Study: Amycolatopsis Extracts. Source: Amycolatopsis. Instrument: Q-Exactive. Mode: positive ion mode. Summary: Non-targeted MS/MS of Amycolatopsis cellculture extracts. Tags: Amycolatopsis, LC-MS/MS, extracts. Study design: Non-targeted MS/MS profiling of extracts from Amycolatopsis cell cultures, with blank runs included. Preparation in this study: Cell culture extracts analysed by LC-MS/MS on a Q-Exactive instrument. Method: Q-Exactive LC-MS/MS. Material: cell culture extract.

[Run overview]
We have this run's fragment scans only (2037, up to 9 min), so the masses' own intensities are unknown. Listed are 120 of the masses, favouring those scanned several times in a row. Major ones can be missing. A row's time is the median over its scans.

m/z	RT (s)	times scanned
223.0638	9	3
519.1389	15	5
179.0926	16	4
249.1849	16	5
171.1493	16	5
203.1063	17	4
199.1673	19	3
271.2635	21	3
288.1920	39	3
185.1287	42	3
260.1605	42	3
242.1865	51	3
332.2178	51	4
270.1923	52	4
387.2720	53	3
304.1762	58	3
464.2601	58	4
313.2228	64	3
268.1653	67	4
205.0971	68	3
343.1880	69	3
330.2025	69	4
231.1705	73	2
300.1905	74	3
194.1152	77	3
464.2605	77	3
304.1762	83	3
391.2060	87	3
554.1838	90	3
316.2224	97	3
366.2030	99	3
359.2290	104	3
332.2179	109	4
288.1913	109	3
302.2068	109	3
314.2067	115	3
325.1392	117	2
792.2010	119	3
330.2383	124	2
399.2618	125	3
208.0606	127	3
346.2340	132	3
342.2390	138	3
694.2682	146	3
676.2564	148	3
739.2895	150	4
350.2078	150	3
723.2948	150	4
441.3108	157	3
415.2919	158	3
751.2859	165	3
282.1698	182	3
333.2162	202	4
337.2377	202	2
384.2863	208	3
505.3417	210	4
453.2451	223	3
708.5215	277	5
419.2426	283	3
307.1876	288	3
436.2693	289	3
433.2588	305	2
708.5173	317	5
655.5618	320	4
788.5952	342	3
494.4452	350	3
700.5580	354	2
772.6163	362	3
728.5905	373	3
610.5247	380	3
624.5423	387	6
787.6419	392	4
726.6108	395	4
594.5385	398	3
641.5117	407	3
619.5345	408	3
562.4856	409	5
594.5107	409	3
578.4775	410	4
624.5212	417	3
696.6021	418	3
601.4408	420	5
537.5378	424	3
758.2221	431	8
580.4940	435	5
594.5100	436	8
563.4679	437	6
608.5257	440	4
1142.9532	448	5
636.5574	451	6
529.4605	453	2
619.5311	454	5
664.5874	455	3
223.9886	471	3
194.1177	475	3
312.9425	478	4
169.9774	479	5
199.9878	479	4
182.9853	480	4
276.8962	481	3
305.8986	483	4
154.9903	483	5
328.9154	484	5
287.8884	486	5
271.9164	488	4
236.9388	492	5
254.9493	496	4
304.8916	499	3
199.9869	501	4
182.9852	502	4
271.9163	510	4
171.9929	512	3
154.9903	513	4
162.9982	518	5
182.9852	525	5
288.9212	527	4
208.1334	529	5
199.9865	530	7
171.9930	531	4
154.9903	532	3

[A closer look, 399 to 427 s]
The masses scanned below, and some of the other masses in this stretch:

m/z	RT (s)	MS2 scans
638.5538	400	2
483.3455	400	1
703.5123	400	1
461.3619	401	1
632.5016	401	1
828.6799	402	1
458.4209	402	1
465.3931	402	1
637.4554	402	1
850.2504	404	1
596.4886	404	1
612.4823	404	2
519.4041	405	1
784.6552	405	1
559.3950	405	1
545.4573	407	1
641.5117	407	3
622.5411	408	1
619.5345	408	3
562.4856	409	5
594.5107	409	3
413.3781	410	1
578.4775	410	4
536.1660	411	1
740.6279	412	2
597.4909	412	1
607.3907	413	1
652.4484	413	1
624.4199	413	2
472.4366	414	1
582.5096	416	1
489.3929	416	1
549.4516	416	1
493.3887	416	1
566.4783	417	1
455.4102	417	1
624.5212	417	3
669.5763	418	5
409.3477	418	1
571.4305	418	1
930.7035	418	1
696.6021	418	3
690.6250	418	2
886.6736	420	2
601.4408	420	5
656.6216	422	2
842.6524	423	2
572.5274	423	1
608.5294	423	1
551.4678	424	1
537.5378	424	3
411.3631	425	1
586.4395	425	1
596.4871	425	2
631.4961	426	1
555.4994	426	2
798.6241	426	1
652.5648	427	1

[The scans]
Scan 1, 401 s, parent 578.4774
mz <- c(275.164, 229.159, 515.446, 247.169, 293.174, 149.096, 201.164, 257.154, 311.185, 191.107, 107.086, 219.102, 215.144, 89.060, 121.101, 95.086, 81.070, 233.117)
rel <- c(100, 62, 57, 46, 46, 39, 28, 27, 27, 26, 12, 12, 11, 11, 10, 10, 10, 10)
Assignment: Ion C35H64NO5+, likely [M+NH4]+ of C35H60O5; structure open. (p = 0.89).
Peak formulas, by exact mass: m/z 515.446 C34H59O3+ (CH5NO2 lost) | m/z 311.185 C17H27O5+ | m/z 293.174 C17H25O4+ | m/z 275.164 C17H23O3+ | m/z 257.154 C17H21O2+ | m/z 247.169 C16H23O2+ | m/z 233.117 C14H17O3+ | m/z 229.159 C16H21O+ | m/z 219.102 C13H15O3+ | m/z 215.144 C15H19O+ | m/z 201.164 C15H21+ | m/z 191.107 C12H15O2+ | m/z 149.096 C10H13O+ | m/z 121.101 C9H13+ | m/z 107.086 C8H11+ | m/z 95.086 C7H11+ | m/z 81.070 C6H9+

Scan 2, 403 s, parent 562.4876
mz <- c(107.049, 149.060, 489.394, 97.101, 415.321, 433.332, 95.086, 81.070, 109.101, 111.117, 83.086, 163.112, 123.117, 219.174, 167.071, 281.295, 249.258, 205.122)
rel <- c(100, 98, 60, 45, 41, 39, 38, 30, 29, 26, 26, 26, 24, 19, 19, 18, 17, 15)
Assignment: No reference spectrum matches. No formula scored well. Low-mass fragments fit 163.112 C11H15O+, 123.117 C9H15+, 111.117 C8H15+, 109.101 C8H13+, 107.049 C7H7O+, 97.101 C7H13+, 95.086 C7H11+, 83.086 C6H11+, 81.070 C6H9+.

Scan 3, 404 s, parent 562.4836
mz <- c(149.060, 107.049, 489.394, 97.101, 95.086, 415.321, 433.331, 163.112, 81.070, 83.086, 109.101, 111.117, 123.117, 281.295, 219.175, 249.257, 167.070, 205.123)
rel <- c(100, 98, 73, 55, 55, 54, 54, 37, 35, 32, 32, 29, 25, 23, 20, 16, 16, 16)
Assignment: Ion C35H64NO4+, likely [M+NH4]+ of C35H60O4; structure open. (p = 0.99).
Peak formulas, by exact mass: m/z 489.394 C31H53O4+ (C4H11N lost) | m/z 433.331 C27H45O4+ | m/z 249.257 C18H33+ | m/z 219.175 C15H23O+ | m/z 205.123 C13H17O2+ | m/z 167.070 C9H11O3+ | m/z 163.112 C11H15O+ | m/z 149.060 C9H9O2+ | m/z 123.117 C9H15+ | m/z 111.117 C8H15+ | m/z 109.101 C8H13+ | m/z 107.049 C7H7O+ | m/z 97.101 C7H13+ | m/z 95.086 C7H11+ | m/z 83.086 C6H11+ | m/z 81.070 C6H9+

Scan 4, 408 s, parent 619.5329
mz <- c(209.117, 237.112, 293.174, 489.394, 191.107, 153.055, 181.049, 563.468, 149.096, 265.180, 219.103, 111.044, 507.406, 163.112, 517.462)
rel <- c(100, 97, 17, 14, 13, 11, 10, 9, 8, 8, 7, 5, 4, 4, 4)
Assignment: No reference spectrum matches. Ranked ion formulas (unconfirmed): C36H75O5S+, score 0.10. Low-mass fragments fit 153.055 C8H9O3+, 149.096 C10H13O+, 111.044 C6H7O2+.

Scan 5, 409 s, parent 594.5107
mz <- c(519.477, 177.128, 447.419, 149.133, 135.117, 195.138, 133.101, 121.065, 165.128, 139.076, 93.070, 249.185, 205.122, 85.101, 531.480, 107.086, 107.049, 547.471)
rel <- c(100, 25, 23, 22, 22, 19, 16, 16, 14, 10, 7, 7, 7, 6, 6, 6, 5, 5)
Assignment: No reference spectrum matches. Ranked ion formulas (unconfirmed): C36H68NO5+, score 0.71. If right, neutral C36H64O5, [M+NH4]+. Assuming C36H68NO5+: peaks explained: 547.471 C35H63O4+, 531.480 C35H63O3+, 519.477 C34H63O3+, 447.419 C30H55O2+, 249.185 C16H25O2+, 205.122 C13H17O2+, 195.138 C12H19O2+, 177.128 C12H17O+, 165.128 C11H17O+, 149.133 C11H17+, 139.076 C8H11O2+, 135.117 C10H15+, 133.101 C10H13+, 121.065 C8H9O+, 107.086 C8H11+, 107.049 C7H7O+, 93.070 C7H9+, 85.101 C6H13+. Neutral losses: C2H5NO2 to 519.477.

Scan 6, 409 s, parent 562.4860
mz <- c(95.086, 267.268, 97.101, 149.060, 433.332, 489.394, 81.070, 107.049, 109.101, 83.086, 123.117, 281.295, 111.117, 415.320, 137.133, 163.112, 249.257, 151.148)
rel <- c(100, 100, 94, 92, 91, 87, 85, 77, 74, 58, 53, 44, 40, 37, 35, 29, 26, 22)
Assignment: Ion C35H64NO4+, likely [M+NH4]+ of C35H60O4; structure open. (p = 0.98).
Peak formulas, by exact mass: m/z 489.394 C31H53O4+ (C4H11N lost) | m/z 433.332 C27H45O4+ | m/z 267.268 C18H35O+ | m/z 163.112 C11H15O+ | m/z 151.148 C11H19+ | m/z 149.060 C9H9O2+ | m/z 137.133 C10H17+ | m/z 123.117 C9H15+ | m/z 111.117 C8H15+ | m/z 109.101 C8H13+ | m/z 107.049 C7H7O+ | m/z 97.101 C7H13+ | m/z 95.086 C7H11+ | m/z 83.086 C6H11+ | m/z 81.070 C6H9+

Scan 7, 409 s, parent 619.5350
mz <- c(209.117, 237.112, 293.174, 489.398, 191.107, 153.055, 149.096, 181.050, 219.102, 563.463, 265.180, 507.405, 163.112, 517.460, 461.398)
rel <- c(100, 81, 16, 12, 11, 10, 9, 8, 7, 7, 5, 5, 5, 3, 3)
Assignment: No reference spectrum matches. No formula scored well. Low-mass fragments fit 153.055 C8H9O3+, 149.096 C10H13O+.

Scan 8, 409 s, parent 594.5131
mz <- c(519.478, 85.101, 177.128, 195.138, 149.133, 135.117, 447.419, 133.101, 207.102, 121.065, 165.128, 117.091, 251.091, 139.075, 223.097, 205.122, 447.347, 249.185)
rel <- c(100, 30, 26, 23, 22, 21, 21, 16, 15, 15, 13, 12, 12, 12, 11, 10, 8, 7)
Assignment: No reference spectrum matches. No formula scored well. Low-mass fragments fit 165.128 C11H17O+, 149.133 C11H17+, 135.117 C10H15+, 133.101 C10H13+, 121.065 C8H9O+, 117.091 C6H13O2+, 85.101 C6H13+.

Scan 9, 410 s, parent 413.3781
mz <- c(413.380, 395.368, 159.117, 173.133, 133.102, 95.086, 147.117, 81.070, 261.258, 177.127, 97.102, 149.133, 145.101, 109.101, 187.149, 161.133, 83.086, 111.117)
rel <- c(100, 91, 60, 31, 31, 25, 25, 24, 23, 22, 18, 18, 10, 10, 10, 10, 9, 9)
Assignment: The ion is C29H49O+. (p = 1.00). Class: Steroids and steroid derivatives.
Peak formulas, by exact mass: m/z 413.380 C29H49O+ (precursor) | m/z 395.368 C29H47+ (H2O lost) | m/z 261.258 C19H33+ | m/z 187.149 C14H19+ | m/z 177.127 C12H17O+ | m/z 173.133 C13H17+ | m/z 161.133 C12H17+ | m/z 159.117 C12H15+ | m/z 149.133 C11H17+ | m/z 147.117 C11H15+ | m/z 145.101 C11H13+ | m/z 133.102 C10H13+ | m/z 111.117 C8H15+ | m/z 109.101 C8H13+ | m/z 97.102 C7H13+ | m/z 95.086 C7H11+ | m/z 83.086 C6H11+ | m/z 81.070 C6H9+

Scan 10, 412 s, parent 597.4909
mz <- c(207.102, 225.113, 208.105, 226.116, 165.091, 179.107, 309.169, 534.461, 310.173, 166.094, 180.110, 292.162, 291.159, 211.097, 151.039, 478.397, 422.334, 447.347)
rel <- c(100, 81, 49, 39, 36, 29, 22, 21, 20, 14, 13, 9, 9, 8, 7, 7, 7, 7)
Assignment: Ion C35H66NO6+, likely [M+NH4]+ of C35H62O6; structure open. The selected precursor is its M+1 isotope peak. (p = 0.85)

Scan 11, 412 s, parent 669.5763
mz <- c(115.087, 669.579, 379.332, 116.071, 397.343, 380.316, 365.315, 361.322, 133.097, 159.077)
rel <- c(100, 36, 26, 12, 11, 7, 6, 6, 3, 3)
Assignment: Ion C39H77N2O6+, likely [M+H]+ of C39H76N2O6; structure open. (p = 0.99). Class: Carboxylic acids and derivatives.
Possible structures for C39H76N2O6 [M+H]+ (probability): CCCCCCCCCCCCCCCC(CC(=O)NC(CCCN)C(=O)O)OC(=O)CC(O)CCCCCCCCCCCCC (in silico) 0.06 | CC(C)CCCCCCCCCCCC(O)CC(=O)OC(CCCCCCCCCCCC(C)C)CC(=O)NC(CCCN)C(=O)O (in silico) 0.04 | something else 0.90
Peak formulas, by exact mass: m/z 669.579 C39H77N2O6+ (precursor) | m/z 397.343 C23H45N2O3+ | m/z 380.316 C23H42NO3+ | m/z 379.332 C23H43N2O2+ | m/z 361.322 C23H41N2O+ | m/z 116.071 C5H10NO2+ | m/z 115.087 C5H11N2O+

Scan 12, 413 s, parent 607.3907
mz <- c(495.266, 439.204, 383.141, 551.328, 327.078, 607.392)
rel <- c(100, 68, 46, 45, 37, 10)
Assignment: Ion C38H56O4P+, likely [M+H]+ of C38H55O4P; structure open. (p = 0.97). Class: Organic phosphoric acids and derivatives.
Possible structures for C38H55O4P [M+H]+ (probability): CC(C)(C)c1ccc(OP(=O)(Oc2ccc(C(C)(C)C)cc2C(C)(C)C)Oc2ccc(C(C)(C)C)cc2C(C)(C)C)cc1 (in silico) 0.15 | (2-tert-butylphenyl) bis(2,4-ditert-butylphenyl) phosphate, CC(C)(C)c1ccc(OP(=O)(Oc2ccccc2C(C)(C)C)Oc2ccc(C(C)(C)C)cc2C(C)(C)C)c(C(C)(C)C)c1 0.14 | something else 0.71
Peak formulas, by exact mass: m/z 607.392 C38H56O4P+ (precursor) | m/z 551.328 C34H48O4P+ (C4H8 lost) | m/z 495.266 C30H40O4P+ | m/z 439.204 C26H32O4P+ | m/z 383.141 C22H24O4P+ | m/z 327.078 C18H16O4P+

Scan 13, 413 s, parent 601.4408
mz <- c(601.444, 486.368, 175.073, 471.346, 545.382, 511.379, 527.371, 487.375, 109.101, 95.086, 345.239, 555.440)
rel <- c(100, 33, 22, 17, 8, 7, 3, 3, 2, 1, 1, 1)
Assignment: Ion formula probably C35H62NaO6+. (p = 0.60).
Peak formulas, by exact mass: m/z 601.444 C35H62NaO6+ (precursor) | m/z 545.382 C31H54NaO6+ (C4H8 lost) | m/z 527.371 C31H52NaO5+ (C4H10O lost) | m/z 487.375 C29H52NaO4+ | m/z 486.368 C29H51NaO4+• | m/z 471.346 C28H48NaO4+ | m/z 175.073 C9H12NaO2+ | m/z 109.101 C8H13+ | m/z 95.086 C7H11+

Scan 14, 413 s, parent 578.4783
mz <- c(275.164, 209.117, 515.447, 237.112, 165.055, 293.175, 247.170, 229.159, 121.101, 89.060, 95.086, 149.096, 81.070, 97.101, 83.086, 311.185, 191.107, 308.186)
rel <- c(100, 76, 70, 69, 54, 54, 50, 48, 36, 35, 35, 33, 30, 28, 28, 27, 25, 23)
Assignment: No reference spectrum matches. No formula scored well. Low-mass fragments fit 149.096 C10H13O+, 121.101 C9H13+, 97.101 C7H13+, 95.086 C7H11+, 89.060 C4H9O2+, 83.086 C6H11+, 81.070 C6H9+.

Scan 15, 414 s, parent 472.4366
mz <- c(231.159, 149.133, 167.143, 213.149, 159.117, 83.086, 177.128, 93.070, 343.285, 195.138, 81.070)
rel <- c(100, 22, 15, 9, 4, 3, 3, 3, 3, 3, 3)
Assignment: Ion C28H58NO4+, likely [M+NH4]+ of C28H54O4; structure open. (p = 0.99). Class: Fatty Acyls.
Possible structures for C28H54O4 [M+NH4]+ (probability): bis(2-ethylhexyl) dodecanedioate, CCCCC(CC)COC(=O)CCCCCCCCCCC(=O)OCC(CC)CCCC 0.13 | something else 0.87
Peak formulas, by exact mass: m/z 231.159 C12H23O4+ | m/z 213.149 C12H21O3+ | m/z 167.143 C11H19O+ | m/z 159.117 C12H15+ | m/z 149.133 C11H17+

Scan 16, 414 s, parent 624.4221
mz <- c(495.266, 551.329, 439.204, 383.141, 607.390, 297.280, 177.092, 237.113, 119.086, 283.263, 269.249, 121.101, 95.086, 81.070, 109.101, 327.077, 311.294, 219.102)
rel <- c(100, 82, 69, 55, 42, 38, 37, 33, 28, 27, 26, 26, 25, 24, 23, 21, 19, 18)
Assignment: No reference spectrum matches. No formula scored well. Low-mass fragments fit 121.101 C9H13+, 119.086 C9H11+, 109.101 C8H13+, 95.086 C7H11+, 81.070 C6H9+.

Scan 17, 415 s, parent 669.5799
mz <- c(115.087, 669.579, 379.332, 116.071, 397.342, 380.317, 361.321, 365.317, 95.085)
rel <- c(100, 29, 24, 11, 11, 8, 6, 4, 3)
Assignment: Ion C39H77N2O6+, likely [M+H]+ of C39H76N2O6; structure open. (p = 0.99). Class: Carboxylic acids and derivatives.
Possible structures for C39H76N2O6 [M+H]+ (probability): CCCCCCCCCCCCCCCC(CC(=O)NC(CCCN)C(=O)O)OC(=O)CC(O)CCCCCCCCCCCCC (in silico) 0.06 | CC(C)CCCCCCCCCCCC(O)CC(=O)OC(CCCCCCCCCCCC(C)C)CC(=O)NC(CCCN)C(=O)O (in silico) 0.04 | something else 0.90
Peak formulas, by exact mass: m/z 669.579 C39H77N2O6+ (precursor) | m/z 397.342 C23H45N2O3+ | m/z 380.317 C23H42NO3+ | m/z 379.332 C23H43N2O2+ | m/z 365.317 C22H41N2O2+ | m/z 361.321 C23H41N2O+ | m/z 116.071 C5H10NO2+ | m/z 115.087 C5H11N2O+

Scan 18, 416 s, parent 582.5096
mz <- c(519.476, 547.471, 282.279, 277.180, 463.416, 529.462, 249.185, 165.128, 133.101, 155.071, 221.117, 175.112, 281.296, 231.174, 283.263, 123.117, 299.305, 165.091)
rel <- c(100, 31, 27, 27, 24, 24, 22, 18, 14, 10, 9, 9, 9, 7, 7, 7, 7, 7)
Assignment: The ion is C35H68NO5+. (p = 0.97).
Peak formulas, by exact mass: m/z 547.471 C35H63O4+ (H2O + NH3 lost) | m/z 529.462 C35H61O3+ (2 H2O + NH3 lost) | m/z 519.476 C34H63O3+ (CH5NO2 lost) | m/z 463.416 C30H55O3+ | m/z 283.263 C18H35O2+ | m/z 282.279 C18H36NO+ | m/z 277.180 C17H25O3+ | m/z 249.185 C16H25O2+ | m/z 231.174 C16H23O+ | m/z 221.117 C13H17O3+ | m/z 175.112 C12H15O+ | m/z 165.128 C11H17O+ | m/z 165.091 C10H13O2+ | m/z 155.071 C8H11O3+ | m/z 133.101 C10H13+ | m/z 123.117 C9H15+

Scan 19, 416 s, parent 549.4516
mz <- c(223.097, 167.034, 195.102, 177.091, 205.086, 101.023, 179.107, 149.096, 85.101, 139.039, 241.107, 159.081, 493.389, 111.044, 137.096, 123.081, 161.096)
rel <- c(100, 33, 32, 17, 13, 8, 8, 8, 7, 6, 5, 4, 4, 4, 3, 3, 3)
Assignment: The ion is C34H61O5+. Another ion of the same compound would help confirm this. (p = 0.95).
Peak formulas, by exact mass: m/z 241.107 C12H17O5+ | m/z 223.097 C12H15O4+ | m/z 205.086 C12H13O3+ | m/z 195.102 C11H15O3+ | m/z 179.107 C11H15O2+ | m/z 177.091 C11H13O2+ | m/z 167.034 C8H7O4+ | m/z 159.081 C11H11O+ | m/z 149.096 C10H13O+ | m/z 139.039 C7H7O3+ | m/z 101.023 C4H5O3+ | m/z 85.101 C6H13+

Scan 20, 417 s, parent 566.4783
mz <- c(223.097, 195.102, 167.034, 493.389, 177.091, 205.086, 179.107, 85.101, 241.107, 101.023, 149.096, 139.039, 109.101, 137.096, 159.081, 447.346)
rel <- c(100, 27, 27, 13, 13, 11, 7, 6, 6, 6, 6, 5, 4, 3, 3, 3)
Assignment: Ion C34H64NO5+, likely [M+NH4]+ of C34H60O5; structure open. (p = 0.95).
Peak formulas, by exact mass: m/z 493.389 C30H53O5+ (C4H11N lost) | m/z 241.107 C12H17O5+ | m/z 223.097 C12H15O4+ | m/z 205.086 C12H13O3+ | m/z 195.102 C11H15O3+ | m/z 179.107 C11H15O2+ | m/z 177.091 C11H13O2+ | m/z 167.034 C8H7O4+ | m/z 149.096 C10H13O+ | m/z 139.039 C7H7O3+ | m/z 101.023 C4H5O3+ | m/z 85.101 C6H13+

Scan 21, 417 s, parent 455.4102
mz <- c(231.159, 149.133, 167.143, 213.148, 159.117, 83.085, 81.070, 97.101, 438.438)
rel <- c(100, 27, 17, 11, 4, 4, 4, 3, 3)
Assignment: Comes out with scan 15, and the two masses fit one molecule, C28H54O4, as [M+NH4]+ there and [M+H]+ here. That would make the ion C28H55O4+.
Possible structures for C28H54O4 [M+H]+ (probability): bis(2-ethylhexyl) dodecanedioate, CCCCC(CC)COC(=O)CCCCCCCCCCC(=O)OCC(CC)CCCC 0.14 | 12-hexadecoxy-12-oxododecanoic acid, CCCCCCCCCCCCCCCCOC(=O)CCCCCCCCCCC(=O)O 0.07 | something else 0.79
Peak formulas, by exact mass: m/z 231.159 C12H23O4+ | m/z 213.148 C12H21O3+ | m/z 167.143 C11H19O+ | m/z 159.117 C12H15+ | m/z 149.133 C11H17+

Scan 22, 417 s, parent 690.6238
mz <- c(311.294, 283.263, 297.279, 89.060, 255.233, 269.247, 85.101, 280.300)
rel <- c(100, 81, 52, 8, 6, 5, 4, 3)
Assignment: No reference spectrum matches. Ranked ion formulas (unconfirmed): C40H84NO7+, score 0.85. Assuming C40H84NO7+: fragments: 311.294 C20H39O2+, 297.279 C19H37O2+, 283.263 C18H35O2+, 269.247 C17H33O2+, 255.233 C16H31O2+, 85.101 C6H13+.

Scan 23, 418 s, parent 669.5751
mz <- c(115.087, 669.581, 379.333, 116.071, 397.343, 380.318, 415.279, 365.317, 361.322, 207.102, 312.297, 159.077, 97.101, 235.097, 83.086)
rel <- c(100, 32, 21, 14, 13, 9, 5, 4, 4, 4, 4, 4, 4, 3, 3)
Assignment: Ion C39H77N2O6+, likely [M+H]+ of C39H76N2O6; structure open. (p = 0.98). Class: Carboxylic acids and derivatives.
Possible structures for C39H76N2O6 [M+H]+ (probability): CCCCCCCCCCCCCCCC(CC(=O)NC(CCCN)C(=O)O)OC(=O)CC(O)CCCCCCCCCCCCC (in silico) 0.06 | CC(C)CCCCCCCCCCCC(O)CC(=O)OC(CCCCCCCCCCCC(C)C)CC(=O)NC(CCCN)C(=O)O (in silico) 0.04 | something else 0.90
Peak formulas, by exact mass: m/z 669.581 C39H77N2O6+ (precursor) | m/z 415.279 C21H39N2O6+ | m/z 397.343 C23H45N2O3+ | m/z 380.318 C23H42NO3+ | m/z 379.333 C23H43N2O2+ | m/z 365.317 C22H41N2O2+ | m/z 361.322 C23H41N2O+ | m/z 207.102 C12H15O3+ | m/z 116.071 C5H10NO2+ | m/z 115.087 C5H11N2O+

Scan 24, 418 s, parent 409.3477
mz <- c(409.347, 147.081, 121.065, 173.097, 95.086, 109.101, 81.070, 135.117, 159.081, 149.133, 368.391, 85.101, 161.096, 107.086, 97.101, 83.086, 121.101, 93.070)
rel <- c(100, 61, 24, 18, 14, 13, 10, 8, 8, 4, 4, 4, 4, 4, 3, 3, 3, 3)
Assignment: Ion formula probably C29H45O+. (p = 0.74).
Peak formulas, by exact mass: m/z 409.347 C29H45O+ (precursor) | m/z 173.097 C12H13O+ | m/z 161.096 C11H13O+ | m/z 159.081 C11H11O+ | m/z 149.133 C11H17+ | m/z 147.081 C10H11O+ | m/z 135.117 C10H15+ | m/z 121.101 C9H13+ | m/z 121.065 C8H9O+ | m/z 109.101 C8H13+ | m/z 107.086 C8H11+ | m/z 97.101 C7H13+ | m/z 95.086 C7H11+ | m/z 93.070 C7H9+ | m/z 85.101 C6H13+ | m/z 83.086 C6H11+ | m/z 81.070 C6H9+

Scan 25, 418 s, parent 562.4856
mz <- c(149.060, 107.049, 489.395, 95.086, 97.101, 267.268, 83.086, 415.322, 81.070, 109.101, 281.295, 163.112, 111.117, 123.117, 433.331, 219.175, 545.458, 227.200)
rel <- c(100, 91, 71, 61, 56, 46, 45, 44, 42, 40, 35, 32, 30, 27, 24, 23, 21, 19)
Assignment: Ion C35H64NO4+, likely [M+NH4]+ of C35H60O4; structure open. (p = 0.97).
Peak formulas, by exact mass: m/z 545.458 C35H61O4+ (NH3 lost) | m/z 489.395 C31H53O4+ (C4H11N lost) | m/z 433.331 C27H45O4+ | m/z 267.268 C18H35O+ | m/z 227.200 C14H27O2+ | m/z 219.175 C15H23O+ | m/z 163.112 C11H15O+ | m/z 149.060 C9H9O2+ | m/z 123.117 C9H15+ | m/z 111.117 C8H15+ | m/z 109.101 C8H13+ | m/z 107.049 C7H7O+ | m/z 97.101 C7H13+ | m/z 95.086 C7H11+ | m/z 83.086 C6H11+ | m/z 81.070 C6H9+

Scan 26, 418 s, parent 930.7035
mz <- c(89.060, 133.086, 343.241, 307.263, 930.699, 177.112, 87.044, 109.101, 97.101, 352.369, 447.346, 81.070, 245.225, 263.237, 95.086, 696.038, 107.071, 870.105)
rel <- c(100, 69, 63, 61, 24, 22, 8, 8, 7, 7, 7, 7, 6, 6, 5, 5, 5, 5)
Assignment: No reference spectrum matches. No formula scored well. Low-mass fragments fit 133.086 C6H13O3+, 109.101 C8H13+, 107.071 C4H11O3+, 97.101 C7H13+, 95.086 C7H11+, 89.060 C4H9O2+, 87.044 C4H7O2+, 81.070 C6H9+.

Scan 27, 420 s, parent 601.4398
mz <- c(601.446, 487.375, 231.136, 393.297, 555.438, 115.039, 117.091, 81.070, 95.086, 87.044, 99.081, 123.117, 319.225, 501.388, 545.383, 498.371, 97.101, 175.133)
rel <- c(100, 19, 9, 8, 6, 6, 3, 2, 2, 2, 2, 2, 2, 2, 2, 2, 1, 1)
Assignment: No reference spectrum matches. No formula scored well. Low-mass fragments fit 123.117 C9H15+, 117.091 C6H13O2+, 115.039 C5H7O3+, 99.081 C6H11O+, 97.101 C7H13+, 95.086 C7H11+, 87.044 C4H7O2+, 81.070 C6H9+.

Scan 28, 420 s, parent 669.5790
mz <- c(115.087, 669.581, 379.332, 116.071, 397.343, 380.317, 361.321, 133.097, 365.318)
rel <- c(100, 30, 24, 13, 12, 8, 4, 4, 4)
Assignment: Ion C39H77N2O6+, likely [M+H]+ of C39H76N2O6; structure open. (p = 0.99). Class: Carboxylic acids and derivatives.
Possible structures for C39H76N2O6 [M+H]+ (probability): CCCCCCCCCCCCCCCC(CC(=O)NC(CCCN)C(=O)O)OC(=O)CC(O)CCCCCCCCCCCCC (in silico) 0.06 | CC(C)CCCCCCCCCCCC(O)CC(=O)OC(CCCCCCCCCCCC(C)C)CC(=O)NC(CCCN)C(=O)O (in silico) 0.04 | something else 0.90
Peak formulas, by exact mass: m/z 669.581 C39H77N2O6+ (precursor) | m/z 397.343 C23H45N2O3+ | m/z 380.317 C23H42NO3+ | m/z 379.332 C23H43N2O2+ | m/z 365.318 C22H41N2O2+ | m/z 361.321 C23H41N2O+ | m/z 133.097 C5H13N2O2+ | m/z 116.071 C5H10NO2+ | m/z 115.087 C5H11N2O+

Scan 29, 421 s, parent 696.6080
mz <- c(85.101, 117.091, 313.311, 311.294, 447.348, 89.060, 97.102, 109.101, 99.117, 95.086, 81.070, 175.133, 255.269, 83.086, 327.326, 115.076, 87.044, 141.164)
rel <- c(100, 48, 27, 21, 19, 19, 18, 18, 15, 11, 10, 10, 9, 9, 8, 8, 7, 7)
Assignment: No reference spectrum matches. Ranked ion formulas (unconfirmed): C41H82N3O3S+, score 0.58. Assuming C41H82N3O3S+: peaks explained: 327.326 C21H43O2+, 313.311 C20H41O2+, 311.294 C20H39O2+, 255.269 C17H35O+, 175.133 C9H19O3+, 141.164 C10H21+, 117.091 C6H13O2+, 115.076 C6H11O2+, 109.101 C8H13+, 99.117 C7H15+, 97.102 C7H13+, 95.086 C7H11+, 87.044 C4H7O2+, 85.101 C6H13+, 83.086 C6H11+, 81.070 C6H9+.

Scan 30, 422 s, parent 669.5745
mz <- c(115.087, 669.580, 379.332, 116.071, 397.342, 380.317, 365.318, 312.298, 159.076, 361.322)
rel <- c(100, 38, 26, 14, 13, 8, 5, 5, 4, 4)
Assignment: Ion C39H77N2O6+, likely [M+H]+ of C39H76N2O6; structure open. (p = 0.98). Class: Carboxylic acids and derivatives.
Possible structures for C39H76N2O6 [M+H]+ (probability): CCCCCCCCCCCCCCCC(CC(=O)NC(CCCN)C(=O)O)OC(=O)CC(O)CCCCCCCCCCCCC (in silico) 0.06 | CC(C)CCCCCCCCCCCC(O)CC(=O)OC(CCCCCCCCCCCC(C)C)CC(=O)NC(CCCN)C(=O)O (in silico) 0.04 | something else 0.90
Peak formulas, by exact mass: m/z 669.580 C39H77N2O6+ (precursor) | m/z 397.342 C23H45N2O3+ | m/z 380.317 C23H42NO3+ | m/z 379.332 C23H43N2O2+ | m/z 365.318 C22H41N2O2+ | m/z 116.071 C5H10NO2+ | m/z 115.087 C5H11N2O+

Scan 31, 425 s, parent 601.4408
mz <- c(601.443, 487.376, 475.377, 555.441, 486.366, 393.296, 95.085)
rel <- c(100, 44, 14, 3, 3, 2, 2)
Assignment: Ion formula probably C35H62NaO6+. (p = 0.68).
Peak formulas, by exact mass: m/z 601.443 C35H62NaO6+ (precursor) | m/z 555.441 C34H60NaO4+ (CH2O2 lost)

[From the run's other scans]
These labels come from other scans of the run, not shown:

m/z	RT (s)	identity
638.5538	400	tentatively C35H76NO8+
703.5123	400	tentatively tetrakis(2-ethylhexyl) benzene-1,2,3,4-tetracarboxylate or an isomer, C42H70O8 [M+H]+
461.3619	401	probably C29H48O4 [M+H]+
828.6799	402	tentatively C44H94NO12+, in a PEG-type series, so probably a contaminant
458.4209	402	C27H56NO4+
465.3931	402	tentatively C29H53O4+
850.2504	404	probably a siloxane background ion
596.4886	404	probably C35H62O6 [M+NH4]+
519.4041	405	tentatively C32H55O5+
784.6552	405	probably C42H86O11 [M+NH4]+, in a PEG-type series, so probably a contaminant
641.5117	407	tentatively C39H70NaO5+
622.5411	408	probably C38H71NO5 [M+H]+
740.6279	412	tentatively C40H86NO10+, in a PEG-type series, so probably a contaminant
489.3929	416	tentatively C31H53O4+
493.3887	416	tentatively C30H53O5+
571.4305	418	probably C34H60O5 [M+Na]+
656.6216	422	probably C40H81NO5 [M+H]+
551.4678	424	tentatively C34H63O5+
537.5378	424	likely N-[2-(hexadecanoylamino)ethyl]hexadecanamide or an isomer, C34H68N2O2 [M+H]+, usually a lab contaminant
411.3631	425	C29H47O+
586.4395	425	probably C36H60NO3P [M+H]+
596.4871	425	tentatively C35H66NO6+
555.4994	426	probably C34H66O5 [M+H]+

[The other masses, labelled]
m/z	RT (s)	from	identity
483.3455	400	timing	probably [M+Na]+ of the molecule that gives 461.3619 (C29H48O4)
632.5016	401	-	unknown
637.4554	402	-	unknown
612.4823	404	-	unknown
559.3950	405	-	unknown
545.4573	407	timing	probably [M+H]+ of the molecule that gives 562.4856 (C35H60O4)
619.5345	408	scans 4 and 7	unknown
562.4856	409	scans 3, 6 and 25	probably C35H60O4 [M+NH4]+
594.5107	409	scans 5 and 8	unknown
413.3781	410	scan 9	C29H49O+
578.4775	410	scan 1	probably C35H60O5 [M+NH4]+
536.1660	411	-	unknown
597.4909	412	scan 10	perhaps an isotope peak of C35H66NO6+
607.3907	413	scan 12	probably C38H55O4P [M+H]+
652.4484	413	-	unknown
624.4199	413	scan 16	unknown
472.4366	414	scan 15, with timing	probably [M+NH4]+ of the molecule that gives 455.4102 (C28H54O4)
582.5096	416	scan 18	C35H68NO5+
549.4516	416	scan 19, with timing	probably [M+H]+ of the molecule that gives 566.4783 (C34H60O5)
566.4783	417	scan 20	probably C34H60O5 [M+NH4]+
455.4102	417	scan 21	probably C28H54O4 [M+H]+
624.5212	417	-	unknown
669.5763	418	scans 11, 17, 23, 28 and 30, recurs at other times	probably C39H76N2O6 [M+H]+ (perhaps background, or a peak's tail)
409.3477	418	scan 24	tentatively C29H45O+
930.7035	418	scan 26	unknown
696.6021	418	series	likely a PEG-type polymer or detergent, one of a series 44.026 Da apart in neutral mass
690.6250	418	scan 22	unknown
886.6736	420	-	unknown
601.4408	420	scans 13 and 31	tentatively C35H62NaO6+
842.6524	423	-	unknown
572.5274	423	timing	probably [M+NH4]+ of the molecule that gives 555.4994 (C34H66O5)
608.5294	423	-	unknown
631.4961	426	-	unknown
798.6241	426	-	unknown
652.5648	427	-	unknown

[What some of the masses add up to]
- At 401 s, 2 masses probably come from one molecule, C29H48O4: 461.3619 [M+H]+ and 483.3455 [M+Na]+.
- At 409 s, 2 masses probably come from one molecule, C35H60O4: 562.4856 [M+NH4]+ and 545.4573 [M+H]+.
- At 417 s, 2 masses probably come from one molecule, C34H60O5: 566.4783 [M+NH4]+ and 549.4516 [M+H]+.
- At 417 s, 2 masses probably come from one molecule, C28H54O4: 455.4102 [M+H]+ and 472.4366 [M+NH4]+.
- At 426 s, 2 masses probably come from one molecule, C34H66O5: 555.4994 [M+H]+ and 572.5274 [M+NH4]+.